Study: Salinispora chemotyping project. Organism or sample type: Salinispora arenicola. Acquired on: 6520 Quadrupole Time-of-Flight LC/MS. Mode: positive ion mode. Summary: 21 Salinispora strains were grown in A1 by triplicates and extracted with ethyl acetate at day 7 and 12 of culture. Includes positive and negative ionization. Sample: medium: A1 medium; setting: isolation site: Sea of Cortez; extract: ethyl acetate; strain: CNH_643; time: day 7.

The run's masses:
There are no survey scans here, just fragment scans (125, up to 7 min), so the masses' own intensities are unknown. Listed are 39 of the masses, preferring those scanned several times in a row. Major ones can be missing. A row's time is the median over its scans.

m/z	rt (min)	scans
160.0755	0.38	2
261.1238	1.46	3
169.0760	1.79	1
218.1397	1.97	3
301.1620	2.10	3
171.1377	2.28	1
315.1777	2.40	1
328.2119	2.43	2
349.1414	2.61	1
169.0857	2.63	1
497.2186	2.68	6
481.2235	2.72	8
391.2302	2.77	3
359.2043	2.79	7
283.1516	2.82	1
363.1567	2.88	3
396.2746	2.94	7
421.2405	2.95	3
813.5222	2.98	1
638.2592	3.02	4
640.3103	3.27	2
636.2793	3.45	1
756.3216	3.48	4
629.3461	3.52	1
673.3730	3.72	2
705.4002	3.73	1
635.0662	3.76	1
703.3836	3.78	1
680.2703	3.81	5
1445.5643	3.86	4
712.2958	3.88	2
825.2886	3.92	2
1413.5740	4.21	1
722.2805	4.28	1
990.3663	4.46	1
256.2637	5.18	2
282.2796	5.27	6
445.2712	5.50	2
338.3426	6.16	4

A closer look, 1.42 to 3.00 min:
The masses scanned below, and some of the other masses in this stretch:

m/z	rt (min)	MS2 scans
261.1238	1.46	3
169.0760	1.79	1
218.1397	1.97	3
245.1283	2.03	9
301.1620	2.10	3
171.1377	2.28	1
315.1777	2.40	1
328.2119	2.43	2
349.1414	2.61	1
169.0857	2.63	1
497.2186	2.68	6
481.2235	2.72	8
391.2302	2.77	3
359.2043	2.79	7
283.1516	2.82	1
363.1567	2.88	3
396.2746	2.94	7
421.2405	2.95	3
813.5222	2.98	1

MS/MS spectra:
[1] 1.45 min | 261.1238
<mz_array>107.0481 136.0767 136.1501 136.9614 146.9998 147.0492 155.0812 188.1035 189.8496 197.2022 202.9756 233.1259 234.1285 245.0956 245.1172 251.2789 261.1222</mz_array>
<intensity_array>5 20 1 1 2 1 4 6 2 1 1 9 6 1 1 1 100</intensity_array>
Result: The ion is C14H17N2O3+. This scan alone may not settle the call.

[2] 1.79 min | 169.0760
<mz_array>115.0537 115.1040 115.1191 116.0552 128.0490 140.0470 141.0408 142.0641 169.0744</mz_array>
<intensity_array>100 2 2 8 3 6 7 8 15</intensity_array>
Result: [M+H]+ of C11H8N2; best candidate, uncertain: Norharman, c1ccc2c(c1)[nH]c1cnccc12. (p = 0.58). Likely class: Indoles and derivatives.
Structure candidates for C11H8N2 [M+H]+, most likely first: Norharman, c1ccc2c(c1)[nH]c1cnccc12, p=58% | 5-Carboline, c1ccc2c(c1)[nH]c1ccncc12, p=5% | not listed, p=37%
Annotated peaks: 169.0744: C11H9N2+ precursor | 142.0641: C10H8N+ | 115.0537: C9H7+

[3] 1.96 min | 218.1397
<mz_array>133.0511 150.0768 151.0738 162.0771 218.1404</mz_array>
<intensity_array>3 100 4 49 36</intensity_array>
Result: [M+H]+ of C11H15N5; best candidate, uncertain: 9-methyl-N-(3-methylbut-2-enyl)purin-6-amine, CC(C)=CCNc1ncnc2c1ncn2C. (p = 0.51).
Structure candidates for C11H15N5 [M+H]+, most likely first: 9-methyl-N-(3-methylbut-2-enyl)purin-6-amine, CC(C)=CCNc1ncnc2c1ncn2C, p=51% | CC(C)=CCNc1ncnc2c1cnn2C, p=7% | 7-methyl-N-(3-methylbut-2-enyl)purin-6-amine, CC(C)=CCNc1ncnc2ncn(C)c12, p=7% | not listed, p=35%
Annotated peaks: 218.1404: C11H16N5+ precursor | 162.0771: C7H8N5+ | 150.0768: C6H8N5+

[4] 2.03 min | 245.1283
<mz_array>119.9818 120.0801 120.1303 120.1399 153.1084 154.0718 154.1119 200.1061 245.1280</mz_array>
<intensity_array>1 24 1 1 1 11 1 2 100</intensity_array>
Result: Tentatively cyclo(L-Phe-D-Pro), O=C1NC(Cc2ccccc2)C(=O)N2CCCC12 or a related isomer (C14H16N2O2, [M+H]+). (p = 0.64). Likely class: Carboxylic acids and derivatives.
Annotated peaks: 245.1280: C14H17N2O2+ precursor | 200.1061: C13H14NO+ | 120.0801: C8H10N+

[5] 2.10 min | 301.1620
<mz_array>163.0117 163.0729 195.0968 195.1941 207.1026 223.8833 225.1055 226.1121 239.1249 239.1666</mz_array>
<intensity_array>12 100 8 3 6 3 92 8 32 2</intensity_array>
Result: Likely formula C11H20N6O4 ([M+H]+, ion C11H21N6O4+). (p = 0.90).
Structure candidates, most likely first: COCNc1nc(N(CO)COC)nc(N(CO)COC)n1 as [M+H-H2O]+, p=18% | COCNc1nc(NC(C)=O)nc(N(COC)COC)n1 as [M+H]+, p=7% | COCN(CO)c1nc(NCO)nc(N(COC)COC)n1 as [M+H-H2O]+, p=6% | COCNc1nc(N(C)COC)nc(N(C=O)COC)n1 as [M+H]+, p=4% | not listed, p=65%
Annotated peaks: 239.1249: C9H15N6O2+ | 163.0729: C6H7N6+

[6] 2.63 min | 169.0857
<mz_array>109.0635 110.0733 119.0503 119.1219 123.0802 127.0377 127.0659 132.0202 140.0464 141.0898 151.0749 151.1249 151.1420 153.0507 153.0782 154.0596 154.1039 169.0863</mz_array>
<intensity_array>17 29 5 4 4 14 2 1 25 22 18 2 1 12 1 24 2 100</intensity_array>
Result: Likely formula C9H12O3 ([M+H]+, ion C9H13O3+). (p = 0.81).
Structure candidates for C9H12O3 [M+H]+, most likely first: 6-ethenyl-3,6-dimethyl-5-methylidene-1,4-dioxan-2-one, C=CC1(C)OC(=O)C(C)OC1=C, p=29% | 2-prop-1-en-2-yl-5,7-dioxaspiro[2.5]octan-6-one, C=C(C)C1CC12COC(=O)OC2, p=5% | not listed, p=66%
Annotated peaks: 169.0863: C9H13O3+ precursor | 151.0749: C9H11O2+ | 141.0898: C8H13O2+ | 140.0464: C7H8O3+• | 127.0377: C6H7O3+ | 123.0802: C8H11O+ | 109.0635: C7H9O+

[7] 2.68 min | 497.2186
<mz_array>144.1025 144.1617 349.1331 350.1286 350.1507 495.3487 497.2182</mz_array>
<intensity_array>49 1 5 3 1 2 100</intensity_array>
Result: Likely formula C29H28N4O4 ([M+H]+, ion C29H29N4O4+). (p = 0.72). Likely class: Indoles and derivatives. This scan alone may not settle the call.
Structure candidates for C29H28N4O4 [M+H]+, most likely first: 4'-N-methyl-5'-hydroxystaurosporine, COC1C(N(C)C)C(O)C2OC1(C)n1c3ccccc3c3c4c(c5c6ccccc6n2c5c31)C(=O)NC4, p=12% | COC1C(N(C)C)CC2OC1(C)n1c3ccccc3c3c4c(c5c6ccccc6n2c5c31)C(=O)NC4O (in silico), p=3% | not listed, p=85%
Annotated peaks: 497.2182: C29H29N4O4+ precursor | 350.1286: C23H16N3O+ | 349.1331: C24H17N2O+ | 144.1025: C7H14NO2+

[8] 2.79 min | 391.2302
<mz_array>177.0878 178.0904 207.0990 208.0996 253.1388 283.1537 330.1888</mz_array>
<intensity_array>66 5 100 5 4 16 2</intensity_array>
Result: [M+H]+ of C15H30N6O6: Hexa(methoxymethyl)melamine, COCN(COC)c1nc(N(COC)COC)nc(N(COC)COC)n1. (p = 0.92). Likely class: Organonitrogen compounds.
Structure candidates for C15H30N6O6 [M+H]+, most likely first: Hexa(methoxymethyl)melamine, COCN(COC)c1nc(N(COC)COC)nc(N(COC)COC)n1, p=92% | not listed, p=8%
Annotated peaks: 283.1537: C13H21N3O4+• | 253.1388: C9H21N2O6+ | 207.0990: C8H11N6O+

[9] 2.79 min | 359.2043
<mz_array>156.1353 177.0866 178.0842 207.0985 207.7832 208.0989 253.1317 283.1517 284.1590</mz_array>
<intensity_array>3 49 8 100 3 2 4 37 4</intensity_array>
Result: The ion is C14H27N6O5+. (p = 0.97). Likely class: Organonitrogen compounds.
Annotated peaks: 283.1517: C11H19N6O3+ | 207.0985: C7H15N2O5+ | 177.0866: C6H13N2O4+

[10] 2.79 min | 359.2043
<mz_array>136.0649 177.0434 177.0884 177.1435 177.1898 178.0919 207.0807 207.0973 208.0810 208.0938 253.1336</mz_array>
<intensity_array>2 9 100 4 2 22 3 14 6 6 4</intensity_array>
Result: The ion is C14H27N6O5+. (p = 0.95). Likely class: Organonitrogen compounds. This scan alone may not settle the call.
Annotated peaks: 208.0938: C6H14N3O5+ | 207.0973: C7H15N2O5+ | 177.0884: C7H9N6+

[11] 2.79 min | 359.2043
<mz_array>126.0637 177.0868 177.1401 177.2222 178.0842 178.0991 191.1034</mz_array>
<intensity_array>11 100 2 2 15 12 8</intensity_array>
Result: The ion is C14H27N6O5+. (p = 0.95) Likely class: Organonitrogen compounds. This scan alone may not settle the call.

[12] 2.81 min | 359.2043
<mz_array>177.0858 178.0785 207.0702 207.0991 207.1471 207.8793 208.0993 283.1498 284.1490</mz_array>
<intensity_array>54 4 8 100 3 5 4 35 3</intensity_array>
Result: The ion is C14H27N6O5+. (p = 0.97). Likely class: Organonitrogen compounds.
Annotated peaks: 283.1498: C11H19N6O3+ | 207.0991: C10H13N3O2+• | 177.0858: C6H13N2O4+

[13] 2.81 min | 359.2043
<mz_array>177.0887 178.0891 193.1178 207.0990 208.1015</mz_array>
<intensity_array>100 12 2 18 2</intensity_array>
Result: The ion is C14H27N6O5+. (p = 0.95). Likely class: Organonitrogen compounds. This scan alone may not settle the call.
Annotated peaks: 207.0990: C10H13N3O2+• | 177.0887: C7H9N6+

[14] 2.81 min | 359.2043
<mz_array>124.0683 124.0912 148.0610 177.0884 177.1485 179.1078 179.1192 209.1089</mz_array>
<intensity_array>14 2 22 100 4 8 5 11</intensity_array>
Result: The ion is C14H27N6O5+. (p = 0.95). Likely class: Organonitrogen compounds. This scan alone may not settle the call.
Annotated peaks: 177.0884: C7H9N6+

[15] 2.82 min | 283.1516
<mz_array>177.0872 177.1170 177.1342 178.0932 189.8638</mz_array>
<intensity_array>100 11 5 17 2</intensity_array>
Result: Formula: undetermined. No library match.

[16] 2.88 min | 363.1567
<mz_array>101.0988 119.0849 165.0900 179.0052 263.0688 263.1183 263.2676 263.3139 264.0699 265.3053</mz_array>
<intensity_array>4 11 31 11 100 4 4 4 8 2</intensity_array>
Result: By mass alone: 119.0849 C9H11+. Ranked ion formulas (unconfirmed): C16H28O7P+ 0.41. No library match.

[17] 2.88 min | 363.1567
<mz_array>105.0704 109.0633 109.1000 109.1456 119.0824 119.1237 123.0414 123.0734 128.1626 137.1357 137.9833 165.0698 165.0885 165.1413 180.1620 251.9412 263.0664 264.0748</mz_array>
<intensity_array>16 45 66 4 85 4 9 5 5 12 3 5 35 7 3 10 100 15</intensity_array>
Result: By mass alone: 105.0704 C8H9+. Ranked ion formulas (unconfirmed): C21H24NaO4+ 0.16. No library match.

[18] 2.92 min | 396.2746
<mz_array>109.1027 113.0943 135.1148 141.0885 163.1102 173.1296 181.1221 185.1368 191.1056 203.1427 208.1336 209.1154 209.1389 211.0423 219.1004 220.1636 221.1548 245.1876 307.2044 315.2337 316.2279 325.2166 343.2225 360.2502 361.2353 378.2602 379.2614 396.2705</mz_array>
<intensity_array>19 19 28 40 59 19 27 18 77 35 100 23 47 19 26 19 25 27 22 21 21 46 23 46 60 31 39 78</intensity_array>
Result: Tentatively Saliniketal A, CC(=CC=CC(C)C(O)C(C)C(O)C(C)C1OC2(C)CCC(O2)C1C)C(N)=O or a related isomer (C22H37NO5, [M+H]+). (p = 0.69).
Structure candidates for C22H37NO5 [M+H]+, most likely first: Saliniketal A, CC(=CC=CC(C)C(O)C(C)C(O)C(C)C1OC2(C)CCC(O2)C1C)C(N)=O, p=25% | not listed, p=75%
Annotated peaks: 396.2705: C22H38NO5+ precursor | 361.2353: C22H33O4+ | 360.2502: C22H34NO3+ | 325.2166: C22H29O2+ | 316.2279: C20H30NO2+ | 315.2337: C21H31O2+ | 307.2044: C22H27O+ | 221.1548: C14H21O2+ | 209.1154: C12H17O3+ | 208.1336: C12H18NO2+ | 203.1427: C14H19O+ | 191.1056: C12H15O2+ | 181.1221: C11H17O2+

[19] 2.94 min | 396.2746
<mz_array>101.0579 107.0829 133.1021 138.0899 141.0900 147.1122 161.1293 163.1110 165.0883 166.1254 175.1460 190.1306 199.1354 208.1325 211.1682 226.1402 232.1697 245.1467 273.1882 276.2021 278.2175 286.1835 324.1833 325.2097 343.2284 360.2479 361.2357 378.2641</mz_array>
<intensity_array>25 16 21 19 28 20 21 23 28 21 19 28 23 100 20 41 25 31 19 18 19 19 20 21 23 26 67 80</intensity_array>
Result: The ion is C22H38NO5+.

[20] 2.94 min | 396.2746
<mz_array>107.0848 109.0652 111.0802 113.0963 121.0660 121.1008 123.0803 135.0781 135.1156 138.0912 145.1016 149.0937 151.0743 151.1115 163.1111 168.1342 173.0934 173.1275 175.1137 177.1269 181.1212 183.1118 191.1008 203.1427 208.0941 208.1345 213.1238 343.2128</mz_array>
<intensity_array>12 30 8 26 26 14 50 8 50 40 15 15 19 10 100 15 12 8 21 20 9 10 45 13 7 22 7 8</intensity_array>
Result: [M+H]+ of C22H37NO5, probably Saliniketal A, CC(=CC=CC(C)C(O)C(C)C(O)C(C)C1OC2(C)CCC(O2)C1C)C(N)=O. (p = 0.79).
Structure candidates for C22H37NO5 [M+H]+, most likely first: Saliniketal A, CC(=CC=CC(C)C(O)C(C)C(O)C(C)C1OC2(C)CCC(O2)C1C)C(N)=O, p=79% | not listed, p=21%
Annotated peaks: 203.1427: C14H19O+ | 181.1212: C11H17O2+ | 177.1269: C12H17O+ | 163.1111: C11H15O+ | 151.1115: C10H15O+ | 151.0743: C9H11O2+ | 145.1016: C11H13+ | 138.0912: C8H12NO+ from *C(C)C=CC=C(C)C(N)=O | 135.1156: C10H15+ | 123.0803: C8H11O+ | 121.1008: C9H13+ | 113.0963: C7H13O+ | 111.0802: C7H11O+ | 109.0652: C7H9O+ | 107.0848: C8H11+

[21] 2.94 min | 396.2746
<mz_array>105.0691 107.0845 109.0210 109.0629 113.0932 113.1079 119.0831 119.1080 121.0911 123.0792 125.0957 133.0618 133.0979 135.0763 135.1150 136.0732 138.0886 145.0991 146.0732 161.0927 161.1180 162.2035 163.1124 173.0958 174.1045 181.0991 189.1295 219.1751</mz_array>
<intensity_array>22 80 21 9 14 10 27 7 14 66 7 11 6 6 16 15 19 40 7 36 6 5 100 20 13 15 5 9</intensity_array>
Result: The ion is C22H38NO5+. (p = 0.92).
Annotated peaks: 219.1751: C15H23O+ | 174.1045: C12H14O+• | 173.0958: C12H13O+ | 163.1124: C11H15O+ | 161.1180: C8H17O3+ | 125.0957: C8H13O+ | 123.0792: C8H11O+ | 107.0845: C8H11+ | 105.0691: C8H9+

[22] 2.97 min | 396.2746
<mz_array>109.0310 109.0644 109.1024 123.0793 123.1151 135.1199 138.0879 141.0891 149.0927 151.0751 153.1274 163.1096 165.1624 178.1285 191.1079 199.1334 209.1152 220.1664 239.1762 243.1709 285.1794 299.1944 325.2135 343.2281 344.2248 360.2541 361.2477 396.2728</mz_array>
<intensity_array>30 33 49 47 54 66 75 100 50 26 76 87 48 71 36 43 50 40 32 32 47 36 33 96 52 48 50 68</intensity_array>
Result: The ion is C22H38NO5+. This scan alone may not settle the call. Much of the strong signal is not assigned to this ion.

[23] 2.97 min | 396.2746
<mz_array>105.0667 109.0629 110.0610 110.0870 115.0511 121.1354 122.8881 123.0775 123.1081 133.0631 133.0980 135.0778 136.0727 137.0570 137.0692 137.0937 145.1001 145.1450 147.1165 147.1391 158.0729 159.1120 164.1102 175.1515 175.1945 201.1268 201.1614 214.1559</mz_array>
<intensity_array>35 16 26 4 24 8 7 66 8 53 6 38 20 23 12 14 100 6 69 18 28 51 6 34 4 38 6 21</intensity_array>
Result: Tentative composition C22H38NO5+. Much of the strong signal is not assigned to this ion.

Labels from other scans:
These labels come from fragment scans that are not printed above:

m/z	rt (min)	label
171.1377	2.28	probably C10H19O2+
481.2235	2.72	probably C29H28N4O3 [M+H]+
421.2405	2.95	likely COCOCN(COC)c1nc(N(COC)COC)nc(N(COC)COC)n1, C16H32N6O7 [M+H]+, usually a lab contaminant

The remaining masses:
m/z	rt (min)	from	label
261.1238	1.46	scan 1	probably C14H17N2O3+
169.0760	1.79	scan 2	tentatively Norharman, C11H8N2 [M+H]+
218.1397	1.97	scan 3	tentatively 9-methyl-N-(3-methylbut-2-enyl)purin-6-amine, C11H15N5 [M+H]+
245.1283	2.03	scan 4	tentatively cyclo(L-Phe-D-Pro) or an isomer, C14H16N2O2 [M+H]+
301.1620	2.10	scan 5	probably C11H20N6O4 [M+H]+
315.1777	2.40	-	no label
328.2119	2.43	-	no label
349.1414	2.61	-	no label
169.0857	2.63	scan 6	probably C9H12O3 [M+H]+
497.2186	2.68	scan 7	probably C29H28N4O4 [M+H]+
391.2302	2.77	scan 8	Hexa(methoxymethyl)melamine, C15H30N6O6 [M+H]+, usually a lab contaminant
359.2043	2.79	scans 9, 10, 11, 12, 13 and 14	C14H27N6O5+
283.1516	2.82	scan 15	no label
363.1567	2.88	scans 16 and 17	no label
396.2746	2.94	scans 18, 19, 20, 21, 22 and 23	likely Saliniketal A, C22H37NO5 [M+H]+
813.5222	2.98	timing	probably [2M+Na]+ of the molecule that gives 396.2746 (likely Saliniketal A)

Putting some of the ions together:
- At 2.94 min, 2 masses probably come from one molecule, likely Saliniketal A (C22H37NO5): 396.2746 [M+H]+ and 813.5222 [2M+Na]+.